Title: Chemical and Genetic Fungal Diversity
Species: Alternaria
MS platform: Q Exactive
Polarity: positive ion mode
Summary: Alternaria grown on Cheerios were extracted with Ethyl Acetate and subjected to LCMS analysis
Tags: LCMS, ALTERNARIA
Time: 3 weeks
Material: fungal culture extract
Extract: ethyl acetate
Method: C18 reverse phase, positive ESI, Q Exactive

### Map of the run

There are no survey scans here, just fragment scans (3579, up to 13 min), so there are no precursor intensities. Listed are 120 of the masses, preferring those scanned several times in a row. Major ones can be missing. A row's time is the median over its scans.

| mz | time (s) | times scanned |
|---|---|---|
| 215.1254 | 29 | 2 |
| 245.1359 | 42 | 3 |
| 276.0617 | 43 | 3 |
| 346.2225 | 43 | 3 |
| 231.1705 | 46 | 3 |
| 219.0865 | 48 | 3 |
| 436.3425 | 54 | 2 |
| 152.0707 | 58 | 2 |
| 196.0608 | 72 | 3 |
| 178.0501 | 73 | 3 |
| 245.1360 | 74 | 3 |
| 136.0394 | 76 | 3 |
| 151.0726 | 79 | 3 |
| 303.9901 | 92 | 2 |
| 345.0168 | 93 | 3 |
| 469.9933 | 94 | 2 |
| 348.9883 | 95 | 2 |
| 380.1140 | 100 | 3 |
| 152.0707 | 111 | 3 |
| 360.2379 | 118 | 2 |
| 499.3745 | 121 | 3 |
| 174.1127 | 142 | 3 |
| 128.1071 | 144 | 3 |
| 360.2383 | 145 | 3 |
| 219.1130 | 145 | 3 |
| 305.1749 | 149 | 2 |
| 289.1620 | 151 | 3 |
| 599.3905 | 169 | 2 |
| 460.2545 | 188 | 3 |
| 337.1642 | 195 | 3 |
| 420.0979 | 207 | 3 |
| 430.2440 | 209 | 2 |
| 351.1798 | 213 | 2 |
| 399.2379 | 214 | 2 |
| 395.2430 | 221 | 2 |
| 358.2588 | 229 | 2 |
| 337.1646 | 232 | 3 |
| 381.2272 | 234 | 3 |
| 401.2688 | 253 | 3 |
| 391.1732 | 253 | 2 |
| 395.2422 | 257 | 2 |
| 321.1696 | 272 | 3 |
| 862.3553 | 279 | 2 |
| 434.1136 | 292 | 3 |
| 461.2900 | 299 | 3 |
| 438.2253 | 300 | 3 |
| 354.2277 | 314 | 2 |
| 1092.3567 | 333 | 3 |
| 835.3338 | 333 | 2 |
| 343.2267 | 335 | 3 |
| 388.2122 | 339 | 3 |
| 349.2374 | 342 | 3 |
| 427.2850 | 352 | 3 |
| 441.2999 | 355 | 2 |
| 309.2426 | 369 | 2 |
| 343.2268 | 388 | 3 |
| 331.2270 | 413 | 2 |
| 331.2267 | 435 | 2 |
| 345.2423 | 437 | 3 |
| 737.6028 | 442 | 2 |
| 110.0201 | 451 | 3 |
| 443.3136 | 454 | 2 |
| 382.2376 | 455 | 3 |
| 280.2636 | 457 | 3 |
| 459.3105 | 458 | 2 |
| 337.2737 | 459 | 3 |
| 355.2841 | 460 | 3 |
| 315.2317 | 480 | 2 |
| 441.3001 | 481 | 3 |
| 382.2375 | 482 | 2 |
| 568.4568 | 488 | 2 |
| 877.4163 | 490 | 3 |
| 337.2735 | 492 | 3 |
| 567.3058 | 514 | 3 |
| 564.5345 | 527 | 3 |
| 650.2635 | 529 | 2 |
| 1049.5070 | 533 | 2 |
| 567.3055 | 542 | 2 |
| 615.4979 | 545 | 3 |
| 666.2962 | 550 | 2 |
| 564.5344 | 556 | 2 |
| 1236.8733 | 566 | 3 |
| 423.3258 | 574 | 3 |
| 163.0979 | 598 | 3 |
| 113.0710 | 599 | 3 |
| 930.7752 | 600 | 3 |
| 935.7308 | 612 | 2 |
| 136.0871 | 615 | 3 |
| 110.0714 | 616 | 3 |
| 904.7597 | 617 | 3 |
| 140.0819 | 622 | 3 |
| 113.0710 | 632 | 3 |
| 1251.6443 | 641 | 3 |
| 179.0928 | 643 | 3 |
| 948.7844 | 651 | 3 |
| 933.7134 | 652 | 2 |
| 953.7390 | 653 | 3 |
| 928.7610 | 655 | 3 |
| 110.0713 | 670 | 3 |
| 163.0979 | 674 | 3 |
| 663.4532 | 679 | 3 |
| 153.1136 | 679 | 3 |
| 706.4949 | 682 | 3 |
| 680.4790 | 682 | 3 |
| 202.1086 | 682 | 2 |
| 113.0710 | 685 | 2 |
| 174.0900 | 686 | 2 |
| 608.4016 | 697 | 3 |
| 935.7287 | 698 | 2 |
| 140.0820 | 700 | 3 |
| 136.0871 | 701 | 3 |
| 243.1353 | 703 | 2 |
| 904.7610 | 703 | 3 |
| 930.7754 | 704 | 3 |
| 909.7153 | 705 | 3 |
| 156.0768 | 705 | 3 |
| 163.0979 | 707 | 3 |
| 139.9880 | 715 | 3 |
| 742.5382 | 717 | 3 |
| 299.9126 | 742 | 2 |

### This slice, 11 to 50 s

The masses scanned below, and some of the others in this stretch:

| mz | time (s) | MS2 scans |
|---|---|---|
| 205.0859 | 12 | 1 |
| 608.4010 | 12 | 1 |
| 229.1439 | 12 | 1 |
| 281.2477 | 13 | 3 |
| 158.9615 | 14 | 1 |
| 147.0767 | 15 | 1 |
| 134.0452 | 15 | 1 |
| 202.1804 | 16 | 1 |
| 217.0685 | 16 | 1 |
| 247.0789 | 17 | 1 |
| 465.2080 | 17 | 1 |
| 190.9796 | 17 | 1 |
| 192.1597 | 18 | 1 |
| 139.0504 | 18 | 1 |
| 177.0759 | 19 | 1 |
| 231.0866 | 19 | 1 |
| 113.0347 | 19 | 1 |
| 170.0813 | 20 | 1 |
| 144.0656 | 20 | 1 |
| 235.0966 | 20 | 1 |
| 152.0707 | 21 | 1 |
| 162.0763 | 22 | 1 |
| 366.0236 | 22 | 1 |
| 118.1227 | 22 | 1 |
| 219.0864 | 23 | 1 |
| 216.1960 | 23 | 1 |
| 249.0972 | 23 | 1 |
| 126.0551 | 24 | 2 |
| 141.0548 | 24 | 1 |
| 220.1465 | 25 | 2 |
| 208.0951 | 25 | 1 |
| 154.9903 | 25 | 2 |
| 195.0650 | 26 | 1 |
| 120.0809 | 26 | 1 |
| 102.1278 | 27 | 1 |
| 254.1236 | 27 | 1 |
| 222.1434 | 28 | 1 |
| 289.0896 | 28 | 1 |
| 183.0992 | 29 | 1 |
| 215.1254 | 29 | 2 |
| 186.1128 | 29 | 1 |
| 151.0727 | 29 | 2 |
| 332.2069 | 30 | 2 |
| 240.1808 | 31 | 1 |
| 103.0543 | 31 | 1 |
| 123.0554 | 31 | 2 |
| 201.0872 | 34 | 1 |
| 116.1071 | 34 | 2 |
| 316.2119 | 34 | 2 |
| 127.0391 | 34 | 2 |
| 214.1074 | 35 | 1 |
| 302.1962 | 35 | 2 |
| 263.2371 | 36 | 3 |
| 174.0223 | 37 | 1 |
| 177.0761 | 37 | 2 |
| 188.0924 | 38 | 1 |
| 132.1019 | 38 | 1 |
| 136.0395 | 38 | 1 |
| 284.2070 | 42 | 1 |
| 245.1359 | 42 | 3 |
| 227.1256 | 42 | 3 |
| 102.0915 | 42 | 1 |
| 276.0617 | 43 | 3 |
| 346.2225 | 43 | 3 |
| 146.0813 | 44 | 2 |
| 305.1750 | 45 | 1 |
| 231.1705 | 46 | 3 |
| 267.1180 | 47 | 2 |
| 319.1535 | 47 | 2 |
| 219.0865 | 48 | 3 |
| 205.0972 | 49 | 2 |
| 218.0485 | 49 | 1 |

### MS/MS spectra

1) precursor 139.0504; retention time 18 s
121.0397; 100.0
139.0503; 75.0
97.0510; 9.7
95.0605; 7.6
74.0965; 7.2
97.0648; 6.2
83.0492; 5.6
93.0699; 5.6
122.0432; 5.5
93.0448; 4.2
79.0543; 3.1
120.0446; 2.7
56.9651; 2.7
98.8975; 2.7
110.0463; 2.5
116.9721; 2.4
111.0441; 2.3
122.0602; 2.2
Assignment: Ion C6H7N2O2+, likely [M+H]+ of C6H6N2O2; structure open.
Chance of each structure for C6H6N2O2 [M+H]+:
Urocanic acid, O=C(O)C=Cc1cnc[nH]1 (46%)
2-aminonicotinic acid, Nc1ncccc1C(=O)O (5%)
4-aminonicotinic acid, Nc1ccncc1C(=O)O (3%)
none of these (46%)
Fragment ions:
139.0503 = C6H7N2O2+ (precursor)
121.0397 = C6H5N2O+ (loss of H2O)
95.0605 = C5H7N2+ (loss of CO2)
93.0448 = C5H5N2+ (loss of CH2O2)
83.0492 = C5H7O+ (loss of CN2O)

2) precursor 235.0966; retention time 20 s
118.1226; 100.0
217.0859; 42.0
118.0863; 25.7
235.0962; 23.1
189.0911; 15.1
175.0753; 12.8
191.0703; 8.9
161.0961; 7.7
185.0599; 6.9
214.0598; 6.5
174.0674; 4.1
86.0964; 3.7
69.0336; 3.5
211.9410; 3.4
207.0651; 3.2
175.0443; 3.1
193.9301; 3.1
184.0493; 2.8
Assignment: Ion C13H15O4+, likely [M+H]+ of C13H14O4; structure open. Some main peaks are unassigned, so the spectrum may be mixed.

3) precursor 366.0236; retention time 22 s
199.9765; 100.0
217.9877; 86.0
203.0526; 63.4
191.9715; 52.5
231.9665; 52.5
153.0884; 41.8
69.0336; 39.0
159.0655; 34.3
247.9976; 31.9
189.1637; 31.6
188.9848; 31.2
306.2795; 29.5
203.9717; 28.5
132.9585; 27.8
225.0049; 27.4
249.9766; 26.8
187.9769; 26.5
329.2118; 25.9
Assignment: Losses from the precursor: C2H8NO4P to 225.0049, C6H10O5 to 203.9717. By mass alone: 159.0655 C7H11O4+, 69.0336 C4H5O+.

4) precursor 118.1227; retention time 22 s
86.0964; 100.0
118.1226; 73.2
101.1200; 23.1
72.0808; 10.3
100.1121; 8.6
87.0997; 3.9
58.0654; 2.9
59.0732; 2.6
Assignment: The ion is C6H16NO+.
Fragment ions:
118.1226 = C6H16NO+ (precursor)
100.1121 = C6H14N+ (loss of H2O)
86.0964 = C5H12N+ (loss of CH4O)
72.0808 = C4H10N+ (loss of C2H6O)

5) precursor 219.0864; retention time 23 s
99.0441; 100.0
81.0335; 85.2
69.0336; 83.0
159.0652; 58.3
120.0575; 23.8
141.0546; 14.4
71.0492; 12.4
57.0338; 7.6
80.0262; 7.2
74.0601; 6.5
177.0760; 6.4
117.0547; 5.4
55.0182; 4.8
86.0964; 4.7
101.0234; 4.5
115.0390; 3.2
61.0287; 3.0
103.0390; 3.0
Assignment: Ion C9H15O6+, likely [M+H]+ of C9H14O6; structure open.
Fragment ions:
177.0760 = C7H13O5+ (loss of C2H2O)
159.0652 = C7H11O4+ (loss of C2H4O2)
141.0546 = C7H9O3+ (loss of C2H6O3)
120.0575 = C8H8O+•
117.0547 = C5H9O3+
101.0234 = C4H5O3+
99.0441 = C5H7O2+
81.0335 = C5H5O+
71.0492 = C4H7O+
69.0336 = C4H5O+
57.0338 = C3H5O+
55.0182 = C3H3O+

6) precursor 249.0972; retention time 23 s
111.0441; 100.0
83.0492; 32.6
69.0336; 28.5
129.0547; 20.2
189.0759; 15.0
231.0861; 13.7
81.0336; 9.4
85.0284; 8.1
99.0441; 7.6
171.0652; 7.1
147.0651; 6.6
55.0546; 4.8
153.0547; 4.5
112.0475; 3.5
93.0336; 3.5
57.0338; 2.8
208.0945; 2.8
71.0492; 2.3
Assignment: Ion C10H17O7+, likely [M+H]+ of C10H16O7; structure open.
Fragment ions:
231.0861 = C10H15O6+ (loss of H2O)
189.0759 = C8H13O5+ (loss of C2H4O2)
171.0652 = C8H11O4+ (loss of C2H6O3)
153.0547 = C8H9O3+
147.0651 = C6H11O4+
129.0547 = C6H9O3+
111.0441 = C6H7O2+
99.0441 = C5H7O2+
85.0284 = C4H5O2+
83.0492 = C5H7O+
81.0336 = C5H5O+
69.0336 = C4H5O+
55.0546 = C4H7+

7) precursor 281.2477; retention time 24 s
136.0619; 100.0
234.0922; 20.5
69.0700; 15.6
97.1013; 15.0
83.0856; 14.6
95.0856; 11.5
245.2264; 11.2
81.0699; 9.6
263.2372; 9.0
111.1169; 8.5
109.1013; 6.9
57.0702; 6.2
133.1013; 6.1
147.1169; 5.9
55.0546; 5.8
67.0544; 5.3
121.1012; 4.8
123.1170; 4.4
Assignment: The ion is C18H33O2+. Some main peaks are unassigned, so the spectrum may be mixed.

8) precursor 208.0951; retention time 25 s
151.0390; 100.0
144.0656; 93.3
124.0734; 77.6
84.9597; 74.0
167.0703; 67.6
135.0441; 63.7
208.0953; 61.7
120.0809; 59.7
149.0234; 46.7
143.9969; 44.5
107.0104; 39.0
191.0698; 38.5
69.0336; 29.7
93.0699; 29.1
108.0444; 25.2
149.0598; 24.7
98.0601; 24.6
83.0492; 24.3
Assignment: Tentative composition C9H15NNaO3+. The call may need more than this one scan.
Fragment ions:
208.0953 = C9H15NNaO3+ (precursor)
167.0703 = C9H11O3+
149.0598 = C9H9O2+
144.0656 = C6H10NO3+ (loss of C3H5Na)
135.0441 = C8H7O2+
124.0734 = C5H11NNaO+ (loss of C4H4O2)
120.0809 = C8H10N+
108.0444 = C6H6NO+
107.0104 = C4H4NaO2+
98.0601 = C5H8NO+
93.0699 = C7H9+
83.0492 = C5H7O+
69.0336 = C4H5O+

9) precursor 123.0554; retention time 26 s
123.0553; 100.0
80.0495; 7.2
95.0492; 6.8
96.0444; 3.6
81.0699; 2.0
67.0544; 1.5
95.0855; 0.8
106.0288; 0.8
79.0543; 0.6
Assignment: Likely Nicotinamide, NC(=O)c1cccnc1 (C6H6N2O, [M+H]+). Likely class: Pyridines and derivatives.
Chance of each structure for C6H6N2O [M+H]+:
Nicotinamide, NC(=O)c1cccnc1 (83%)
none of these (17%)
Fragment ions:
123.0553 = C6H7N2O+ (precursor)
106.0288 = C6H4NO+ (loss of NH3)
96.0444 = C5H6NO+ (loss of HCN)
80.0495 = C5H6N+ (loss of HNCO)
67.0544 = C5H7+ (loss of CN2O)

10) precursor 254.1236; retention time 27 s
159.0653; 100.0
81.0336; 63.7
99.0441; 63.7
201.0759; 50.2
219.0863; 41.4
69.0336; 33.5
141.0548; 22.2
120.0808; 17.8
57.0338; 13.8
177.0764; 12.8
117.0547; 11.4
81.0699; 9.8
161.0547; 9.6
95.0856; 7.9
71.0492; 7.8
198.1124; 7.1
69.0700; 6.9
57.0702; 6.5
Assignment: The ion is C9H20NO7+.
Fragment ions:
219.0863 = C9H15O6+ (loss of H2O + NH3)
201.0759 = C9H13O5+ (loss of 2 H2O + NH3)
177.0764 = C7H13O5+ (loss of C2H7NO2)
159.0653 = C7H11O4+
141.0548 = C7H9O3+
117.0547 = C5H9O3+
99.0441 = C5H7O2+
95.0856 = C7H11+
81.0699 = C6H9+
81.0336 = C5H5O+
71.0492 = C4H7O+
69.0700 = C5H9+
69.0336 = C4H5O+
57.0702 = C4H9+
57.0338 = C3H5O+

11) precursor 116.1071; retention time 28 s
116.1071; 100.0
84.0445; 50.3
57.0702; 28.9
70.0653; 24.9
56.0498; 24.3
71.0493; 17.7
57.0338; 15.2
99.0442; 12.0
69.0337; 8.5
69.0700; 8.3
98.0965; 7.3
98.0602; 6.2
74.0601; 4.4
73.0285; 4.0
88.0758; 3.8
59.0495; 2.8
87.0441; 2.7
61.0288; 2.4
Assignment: The ion is C6H14NO+.
Fragment ions:
116.1071 = C6H14NO+ (precursor)
98.0965 = C6H12N+ (loss of H2O)
88.0758 = C4H10NO+ (loss of C2H4)
74.0601 = C3H8NO+ (loss of C3H6)
71.0493 = C4H7O+ (loss of C2H7N)
70.0653 = C4H8N+ (loss of C2H6O)
69.0700 = C5H9+ (loss of CH5NO)
59.0495 = C3H7O+ (loss of C3H7N)
57.0702 = C4H9+ (loss of C2H5NO)
57.0338 = C3H5O+ (loss of C3H9N)
56.0498 = C3H6N+ (loss of C3H8O)

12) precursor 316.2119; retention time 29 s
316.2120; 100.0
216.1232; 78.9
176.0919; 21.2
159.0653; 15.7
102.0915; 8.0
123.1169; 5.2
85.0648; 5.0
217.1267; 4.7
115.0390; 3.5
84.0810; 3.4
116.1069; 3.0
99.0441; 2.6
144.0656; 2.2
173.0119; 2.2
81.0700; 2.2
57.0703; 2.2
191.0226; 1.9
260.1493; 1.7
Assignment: Tentatively COC(=O)CCC(=O)OCCN1C(C)(C)CC(O)CC1(C)C (C16H29NO5, [M+H]+).
Chance of each structure for C16H29NO5 [M+H]+:
COC(=O)CCC(=O)OCCN1C(C)(C)CC(O)CC1(C)C (65%)
C=C(CC(=O)OC)OOCCN1C(C)(C)CC(O)CC1(C)C (6%)
COC(=O)CCC(=O)OCCN1C(C)(C)CCC(O)C1(C)C (3%)
none of these (26%)
Fragment ions:
316.2120 = C16H30NO5+ (precursor)
216.1232 = C10H18NO4+
176.0919 = C7H14NO4+
159.0653 = C7H11O4+
123.1169 = C9H15+
115.0390 = C5H7O3+
102.0915 = C5H12NO+
85.0648 = C5H9O+
84.0810 = C5H10N+

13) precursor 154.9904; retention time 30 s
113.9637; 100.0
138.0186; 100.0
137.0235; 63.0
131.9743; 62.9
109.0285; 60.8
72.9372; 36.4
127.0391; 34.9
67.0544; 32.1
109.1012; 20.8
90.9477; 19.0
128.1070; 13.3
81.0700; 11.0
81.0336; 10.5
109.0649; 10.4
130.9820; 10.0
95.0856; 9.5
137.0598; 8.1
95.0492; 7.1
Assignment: Reads as iron adduct ion (FeC4H7N2O+).

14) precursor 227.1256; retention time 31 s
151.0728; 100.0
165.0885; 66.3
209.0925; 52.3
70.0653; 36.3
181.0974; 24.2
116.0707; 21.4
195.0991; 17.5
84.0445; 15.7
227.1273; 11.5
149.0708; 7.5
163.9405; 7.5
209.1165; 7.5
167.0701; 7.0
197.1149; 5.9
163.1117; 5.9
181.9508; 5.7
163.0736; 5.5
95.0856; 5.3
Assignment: Losses from the precursor: CH4O to 195.0991. By mass alone: 70.0653 C4H8N+.

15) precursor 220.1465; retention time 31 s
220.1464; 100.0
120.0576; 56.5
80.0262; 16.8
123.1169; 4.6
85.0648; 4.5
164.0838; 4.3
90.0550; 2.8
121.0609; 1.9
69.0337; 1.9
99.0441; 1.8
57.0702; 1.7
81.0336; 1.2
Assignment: Ion C11H23ClNO+, likely [M+H]+ of C11H22ClNO; structure open.
Chance of each structure for C11H22ClNO [M+H]+:
CC1(C)CC(O)CC(C)(C)N1CCCl (in silico) (18%)
none of these (82%)
Fragment ions:
220.1464 = C11H23ClNO+ (precursor)
164.0838 = C7H15ClNO+ (loss of C4H8)
123.1169 = C9H15+
120.0576 = C5H11ClN+
85.0648 = C5H9O+
80.0262 = C2H7ClN+

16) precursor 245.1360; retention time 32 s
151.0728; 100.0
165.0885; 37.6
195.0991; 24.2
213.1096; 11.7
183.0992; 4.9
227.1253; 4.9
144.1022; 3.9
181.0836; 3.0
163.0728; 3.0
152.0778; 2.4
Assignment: Tentative composition C8H17N6O3+. This scan alone may not settle the call.
Chance of each structure for C8H16N6O3 [M+H]+:
COCNc1nc(NCO)nc(NCOC)n1 (25%)
COCN(COC)c1nc(N)nc(NCO)n1 (11%)
none of these (64%)
Fragment ions:
227.1253 = C8H15N6O2+ (loss of H2O)
213.1096 = C7H13N6O2+ (loss of CH4O)
195.0991 = C7H11N6O+
183.0992 = C6H11N6O+ (loss of C2H6O2)
165.0885 = C6H9N6+

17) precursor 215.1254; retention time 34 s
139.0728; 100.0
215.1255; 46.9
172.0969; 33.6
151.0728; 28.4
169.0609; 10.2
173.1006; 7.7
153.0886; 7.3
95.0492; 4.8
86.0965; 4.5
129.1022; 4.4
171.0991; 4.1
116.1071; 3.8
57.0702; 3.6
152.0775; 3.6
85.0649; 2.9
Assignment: Tentatively 2-N,4-N-bis(methoxymethyl)-1,3,5-triazine-2,4,6-triamine, COCNc1nc(N)nc(NCOC)n1 (C7H14N6O2, [M+H]+).
Chance of each structure for C7H14N6O2 [M+H]+:
2-N,4-N-bis(methoxymethyl)-1,3,5-triazine-2,4,6-triamine, COCNc1nc(N)nc(NCOC)n1 (65%)
2-N,2-N-bis(methoxymethyl)-1,3,5-triazine-2,4,6-triamine, COCN(COC)c1nc(N)nc(N)n1 (10%)
none of these (25%)

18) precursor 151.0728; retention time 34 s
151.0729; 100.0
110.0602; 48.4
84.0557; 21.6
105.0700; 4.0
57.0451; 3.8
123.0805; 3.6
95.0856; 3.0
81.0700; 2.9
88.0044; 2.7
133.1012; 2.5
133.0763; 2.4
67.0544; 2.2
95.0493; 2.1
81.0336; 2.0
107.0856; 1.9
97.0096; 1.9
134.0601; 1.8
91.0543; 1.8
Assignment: By mass alone: 110.0602 C6H8NO+, 95.0856 C7H11+, 84.0557 C3H6N3+, 81.0700 C6H9+, 57.0451 C2H5N2+.

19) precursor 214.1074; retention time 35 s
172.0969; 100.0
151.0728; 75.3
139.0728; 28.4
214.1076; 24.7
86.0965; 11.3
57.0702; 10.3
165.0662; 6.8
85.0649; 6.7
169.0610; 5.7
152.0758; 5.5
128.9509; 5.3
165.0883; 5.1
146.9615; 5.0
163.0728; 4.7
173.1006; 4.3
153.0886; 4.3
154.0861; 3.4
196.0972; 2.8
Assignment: Ion C10H16NO4+, likely [M+H]+ of C10H15NO4; structure open.
Fragment ions:
214.1076 = C10H16NO4+ (precursor)
172.0969 = C8H14NO3+ (loss of C2H2O)
86.0965 = C5H12N+
85.0649 = C5H9O+
57.0702 = C4H9+

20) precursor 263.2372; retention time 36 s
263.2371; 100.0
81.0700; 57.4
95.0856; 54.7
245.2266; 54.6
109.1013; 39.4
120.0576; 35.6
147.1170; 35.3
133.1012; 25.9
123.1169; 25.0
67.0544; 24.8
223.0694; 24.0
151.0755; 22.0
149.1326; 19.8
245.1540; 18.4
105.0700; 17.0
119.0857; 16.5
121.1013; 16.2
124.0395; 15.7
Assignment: A weak lead: FA 18:2, C18H32O2, [M+H-H2O]+.
Fragment ions:
263.2371 = C18H31O+ (precursor)
245.2266 = C18H29+ (loss of H2O)
149.1326 = C11H17+
147.1170 = C11H15+
133.1012 = C10H13+
123.1169 = C9H15+
121.1013 = C9H13+
119.0857 = C9H11+
109.1013 = C8H13+
105.0700 = C8H9+
95.0856 = C7H11+
81.0700 = C6H9+
67.0544 = C5H7+

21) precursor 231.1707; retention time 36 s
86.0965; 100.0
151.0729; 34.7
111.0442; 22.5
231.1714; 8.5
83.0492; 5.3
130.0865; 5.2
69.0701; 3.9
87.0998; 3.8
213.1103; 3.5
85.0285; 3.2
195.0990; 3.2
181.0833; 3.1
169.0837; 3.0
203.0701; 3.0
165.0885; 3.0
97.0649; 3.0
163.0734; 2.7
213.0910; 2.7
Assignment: Ion C11H23N2O3+, likely [M+H]+ of C11H22N2O3; structure open. Likely class: Carboxylic acids and derivatives.
Chance of each structure for C11H22N2O3 [M+H]+:
H-Ile-Val-OH, CCC(C)C(N)C(=O)NC(C(=O)O)C(C)C (6%)
Leucylvaline, CC(C)CC(N)C(=O)NC(C(=O)O)C(C)C (4%)
none of these (90%)
Fragment ions:
231.1714 = C11H23N2O3+ (precursor)
130.0865 = C6H12NO2+
111.0442 = C6H7O2+
86.0965 = C5H12N+
83.0492 = C5H7O+

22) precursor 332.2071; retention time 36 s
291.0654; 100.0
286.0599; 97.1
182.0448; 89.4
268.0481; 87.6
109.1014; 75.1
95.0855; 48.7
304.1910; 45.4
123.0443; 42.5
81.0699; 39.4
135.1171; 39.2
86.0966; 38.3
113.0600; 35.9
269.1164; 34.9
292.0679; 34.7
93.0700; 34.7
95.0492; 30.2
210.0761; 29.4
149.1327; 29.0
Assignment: Tentative composition C16H30NO6+. This scan alone may not settle the call.
Fragment ions:
182.0448 = C8H8NO4+
149.1327 = C11H17+
135.1171 = C10H15+
123.0443 = C7H7O2+
113.0600 = C6H9O2+
109.1014 = C8H13+
95.0855 = C7H11+
95.0492 = C6H7O+
93.0700 = C7H9+
86.0966 = C5H12N+
81.0699 = C6H9+

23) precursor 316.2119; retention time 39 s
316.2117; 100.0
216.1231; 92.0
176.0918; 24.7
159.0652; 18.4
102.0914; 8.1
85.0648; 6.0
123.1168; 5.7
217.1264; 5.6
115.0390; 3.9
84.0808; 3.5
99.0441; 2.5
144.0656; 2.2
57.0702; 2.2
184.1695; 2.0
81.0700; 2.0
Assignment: Tentatively COC(=O)CCC(=O)OCCN1C(C)(C)CC(O)CC1(C)C (C16H29NO5, [M+H]+).
Chance of each structure for C16H29NO5 [M+H]+:
COC(=O)CCC(=O)OCCN1C(C)(C)CC(O)CC1(C)C (66%)
C=C(CC(=O)OC)OOCCN1C(C)(C)CC(O)CC1(C)C (6%)
COC(=O)CCC(=O)OCCN1C(C)(C)CCC(O)C1(C)C (3%)
none of these (25%)
Fragment ions:
316.2117 = C16H30NO5+ (precursor)
216.1231 = C10H18NO4+
176.0918 = C7H14NO4+
159.0652 = C7H11O4+
123.1168 = C9H15+
115.0390 = C5H7O3+
102.0914 = C5H12NO+
85.0648 = C5H9O+

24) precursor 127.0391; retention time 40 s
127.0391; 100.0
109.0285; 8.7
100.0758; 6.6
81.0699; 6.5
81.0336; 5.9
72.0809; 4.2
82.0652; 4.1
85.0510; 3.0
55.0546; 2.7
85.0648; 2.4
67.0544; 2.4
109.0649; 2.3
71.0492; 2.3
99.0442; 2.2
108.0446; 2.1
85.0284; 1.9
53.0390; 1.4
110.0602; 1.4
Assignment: The ion is C6H7O3+.

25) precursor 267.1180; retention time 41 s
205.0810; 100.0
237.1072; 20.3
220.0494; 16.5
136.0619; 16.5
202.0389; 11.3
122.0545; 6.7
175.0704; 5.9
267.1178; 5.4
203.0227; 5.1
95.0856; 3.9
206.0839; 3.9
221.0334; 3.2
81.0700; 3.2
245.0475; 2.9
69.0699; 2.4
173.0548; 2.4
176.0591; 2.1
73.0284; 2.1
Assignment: Ion C8H16N6NaO3+, likely [M+Na]+ of C8H16N6O3; structure open.
Chance of each structure for C8H16N6O3 [M+Na]+:
COCN(COC)c1nc(N)nc(NCO)n1 (47%)
COCNc1nc(NCO)nc(NCOC)n1 (10%)
COCNc1nc(N)nc(N(CO)COC)n1 (5%)
none of these (38%)
Fragment ions:
267.1178 = C8H16N6NaO3+ (precursor)
237.1072 = C7H14N6NaO2+ (loss of CH2O)
205.0810 = C6H10N6NaO+ (loss of C2H6O2)
136.0619 = C5H6N5+

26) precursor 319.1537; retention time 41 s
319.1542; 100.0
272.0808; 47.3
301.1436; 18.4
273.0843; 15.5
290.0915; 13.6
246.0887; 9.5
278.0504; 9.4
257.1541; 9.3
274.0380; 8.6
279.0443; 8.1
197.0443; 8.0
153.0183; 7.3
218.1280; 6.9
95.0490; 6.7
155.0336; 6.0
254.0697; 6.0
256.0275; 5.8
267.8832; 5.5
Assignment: The ion is C18H23O5+. This scan alone may not settle the call.

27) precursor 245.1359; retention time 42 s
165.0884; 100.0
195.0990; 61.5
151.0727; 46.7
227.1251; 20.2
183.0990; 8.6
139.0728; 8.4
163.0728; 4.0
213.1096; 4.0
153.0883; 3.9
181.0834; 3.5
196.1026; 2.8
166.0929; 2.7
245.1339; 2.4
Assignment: Comes out with scan 25, and together they fit one molecule, C8H16N6O3, as [M+Na]+ there and [M+H]+ here. So this ion is probably C8H17N6O3+.
Fragment ions:
245.1339 = C8H17N6O3+ (precursor)
227.1251 = C8H15N6O2+ (loss of H2O)
195.0990 = C7H11N6O+
183.0990 = C6H11N6O+ (loss of C2H6O2)
165.0884 = C6H9N6+

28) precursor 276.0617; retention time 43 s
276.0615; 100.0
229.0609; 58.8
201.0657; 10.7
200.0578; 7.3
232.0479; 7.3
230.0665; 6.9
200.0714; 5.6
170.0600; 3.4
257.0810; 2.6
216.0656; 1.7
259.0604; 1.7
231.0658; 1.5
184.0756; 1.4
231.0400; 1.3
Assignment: Ion C12H10N3O5+, likely [M+H]+ of C12H9N3O5; structure open.

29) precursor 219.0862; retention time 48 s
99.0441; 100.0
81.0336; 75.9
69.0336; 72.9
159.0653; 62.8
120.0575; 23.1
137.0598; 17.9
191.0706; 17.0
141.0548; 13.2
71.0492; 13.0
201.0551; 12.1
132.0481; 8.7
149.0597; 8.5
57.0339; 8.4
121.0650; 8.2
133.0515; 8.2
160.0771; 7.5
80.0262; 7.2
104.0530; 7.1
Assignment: Ion C9H15O6+, likely [M+H]+ of C9H14O6; structure open.
Fragment ions:
159.0653 = C7H11O4+ (loss of C2H4O2)
141.0548 = C7H9O3+ (loss of C2H6O3)
137.0598 = C8H9O2+
121.0650 = C8H9O+
120.0575 = C8H8O+•
99.0441 = C5H7O2+
81.0336 = C5H5O+
71.0492 = C4H7O+
69.0336 = C4H5O+
57.0339 = C3H5O+

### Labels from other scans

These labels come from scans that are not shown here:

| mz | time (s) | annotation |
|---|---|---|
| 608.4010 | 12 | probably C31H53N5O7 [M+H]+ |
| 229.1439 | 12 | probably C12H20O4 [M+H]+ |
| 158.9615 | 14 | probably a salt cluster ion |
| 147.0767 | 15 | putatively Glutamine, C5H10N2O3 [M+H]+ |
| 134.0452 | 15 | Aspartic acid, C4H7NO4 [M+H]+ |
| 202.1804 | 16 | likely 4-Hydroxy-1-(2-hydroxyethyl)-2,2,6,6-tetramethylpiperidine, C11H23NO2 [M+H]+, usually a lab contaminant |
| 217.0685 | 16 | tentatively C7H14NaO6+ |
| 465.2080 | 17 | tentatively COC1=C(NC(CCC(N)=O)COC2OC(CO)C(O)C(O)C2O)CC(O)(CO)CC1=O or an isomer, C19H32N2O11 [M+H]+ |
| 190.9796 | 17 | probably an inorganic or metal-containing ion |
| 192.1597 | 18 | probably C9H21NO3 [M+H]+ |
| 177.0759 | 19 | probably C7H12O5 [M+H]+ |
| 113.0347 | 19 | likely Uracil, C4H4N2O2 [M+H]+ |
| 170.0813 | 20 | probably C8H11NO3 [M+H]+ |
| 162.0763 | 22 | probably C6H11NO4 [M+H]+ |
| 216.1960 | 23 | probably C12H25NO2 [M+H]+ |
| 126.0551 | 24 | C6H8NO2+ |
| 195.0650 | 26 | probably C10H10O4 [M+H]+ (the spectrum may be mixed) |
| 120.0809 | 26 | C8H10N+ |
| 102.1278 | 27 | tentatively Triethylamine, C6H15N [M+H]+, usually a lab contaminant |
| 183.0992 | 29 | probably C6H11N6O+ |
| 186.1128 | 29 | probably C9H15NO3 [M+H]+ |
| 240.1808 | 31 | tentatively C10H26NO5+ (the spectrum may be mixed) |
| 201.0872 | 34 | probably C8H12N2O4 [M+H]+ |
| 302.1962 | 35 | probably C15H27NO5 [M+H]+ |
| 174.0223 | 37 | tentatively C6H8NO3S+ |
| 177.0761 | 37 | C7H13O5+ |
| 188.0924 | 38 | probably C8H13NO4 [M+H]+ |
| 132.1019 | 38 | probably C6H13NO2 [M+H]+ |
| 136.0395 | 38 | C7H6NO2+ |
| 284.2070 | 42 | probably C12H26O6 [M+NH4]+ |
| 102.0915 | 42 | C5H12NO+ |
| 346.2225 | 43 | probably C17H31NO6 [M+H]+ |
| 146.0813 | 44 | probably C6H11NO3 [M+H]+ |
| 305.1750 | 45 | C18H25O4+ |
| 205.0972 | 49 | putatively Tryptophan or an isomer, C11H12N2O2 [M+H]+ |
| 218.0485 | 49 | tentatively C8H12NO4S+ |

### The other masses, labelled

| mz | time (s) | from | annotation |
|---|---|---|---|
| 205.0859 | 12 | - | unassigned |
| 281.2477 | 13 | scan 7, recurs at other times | probably C18H33O2+ (the spectrum may be mixed) (perhaps background, or a peak's tail) |
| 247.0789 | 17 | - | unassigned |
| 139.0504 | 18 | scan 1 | probably C6H6N2O2 [M+H]+ |
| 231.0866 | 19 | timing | probably [M+H-H2O]+ of the molecule that gives 249.0972 (C10H16O7) |
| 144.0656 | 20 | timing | probably [M+H-H2O]+ of the molecule that gives 162.0763 (C6H11NO4) |
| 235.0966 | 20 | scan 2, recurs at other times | probably C13H14O4 [M+H]+ (the spectrum may be mixed) (perhaps background, or a peak's tail) |
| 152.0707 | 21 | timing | probably [M+H-H2O]+ of the molecule that gives 170.0813 (C8H11NO3) |
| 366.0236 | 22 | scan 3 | unassigned |
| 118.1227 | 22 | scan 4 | C6H16NO+ |
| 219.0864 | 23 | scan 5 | probably C9H14O6 [M+H]+ |
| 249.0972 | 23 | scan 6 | probably C10H16O7 [M+H]+ |
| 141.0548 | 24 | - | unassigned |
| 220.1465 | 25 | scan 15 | probably C11H22ClNO [M+H]+ |
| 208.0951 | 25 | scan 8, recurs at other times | tentatively C9H15NNaO3+ (perhaps background, or a peak's tail) |
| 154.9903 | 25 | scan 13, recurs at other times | probably an iron adduct ion (perhaps background, or a peak's tail) |
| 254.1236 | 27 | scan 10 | C9H20NO7+ |
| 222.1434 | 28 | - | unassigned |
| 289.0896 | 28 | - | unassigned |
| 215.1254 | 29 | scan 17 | tentatively 2-N,4-N-bis(methoxymethyl)-1,3,5-triazine-2,4,6-triamine, C7H14N6O2 [M+H]+, usually a lab contaminant |
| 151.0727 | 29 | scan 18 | unassigned |
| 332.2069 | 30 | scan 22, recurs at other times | tentatively C16H30NO6+ (perhaps background, or a peak's tail) |
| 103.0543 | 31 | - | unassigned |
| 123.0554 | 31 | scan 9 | likely Nicotinamide, C6H6N2O [M+H]+ |
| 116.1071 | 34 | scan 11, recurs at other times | C6H14NO+ (perhaps background, or a peak's tail) |
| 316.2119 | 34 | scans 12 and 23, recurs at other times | tentatively COC(=O)CCC(=O)OCCN1C(C)(C)CC(O)CC1(C)C, C16H29NO5 [M+H]+, usually a lab contaminant (perhaps background, or a peak's tail) |
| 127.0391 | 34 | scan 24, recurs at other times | probably C6H7O3+ (perhaps background, or a peak's tail) |
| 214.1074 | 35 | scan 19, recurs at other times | probably C10H15NO4 [M+H]+ (perhaps background, or a peak's tail) |
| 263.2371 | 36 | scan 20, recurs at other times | tentatively FA 18:2, C18H32O2 [M+H-H2O]+ (perhaps background, or a peak's tail) |
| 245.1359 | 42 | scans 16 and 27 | probably C8H16N6O3 [M+H]+ |
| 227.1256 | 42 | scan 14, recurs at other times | unassigned (perhaps background, or a peak's tail) |
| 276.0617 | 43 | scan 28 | probably C12H9N3O5 [M+H]+ |
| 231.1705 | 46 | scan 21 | probably C11H22N2O3 [M+H]+ |
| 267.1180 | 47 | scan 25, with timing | probably [M+Na]+ of the molecule that gives 245.1359 (C8H16N6O3) |
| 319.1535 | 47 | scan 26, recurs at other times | probably C18H23O5+ (perhaps background, or a peak's tail) |
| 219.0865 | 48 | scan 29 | probably C9H14O6 [M+H]+ |

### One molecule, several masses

- At 20 s, 2 masses probably come from one molecule, C8H11NO3: 170.0813 [M+H]+ and 152.0707 [M+H-H2O]+.
- At 22 s, 2 masses probably come from one molecule, C6H11NO4: 162.0763 [M+H]+ and 144.0656 [M+H-H2O]+.
- At 23 s, 2 masses probably come from one molecule, C10H16O7: 249.0972 [M+H]+ and 231.0866 [M+H-H2O]+.
- At 42 s, 2 masses probably come from one molecule, C8H16N6O3: 245.1359 [M+H]+ and 267.1180 [M+Na]+.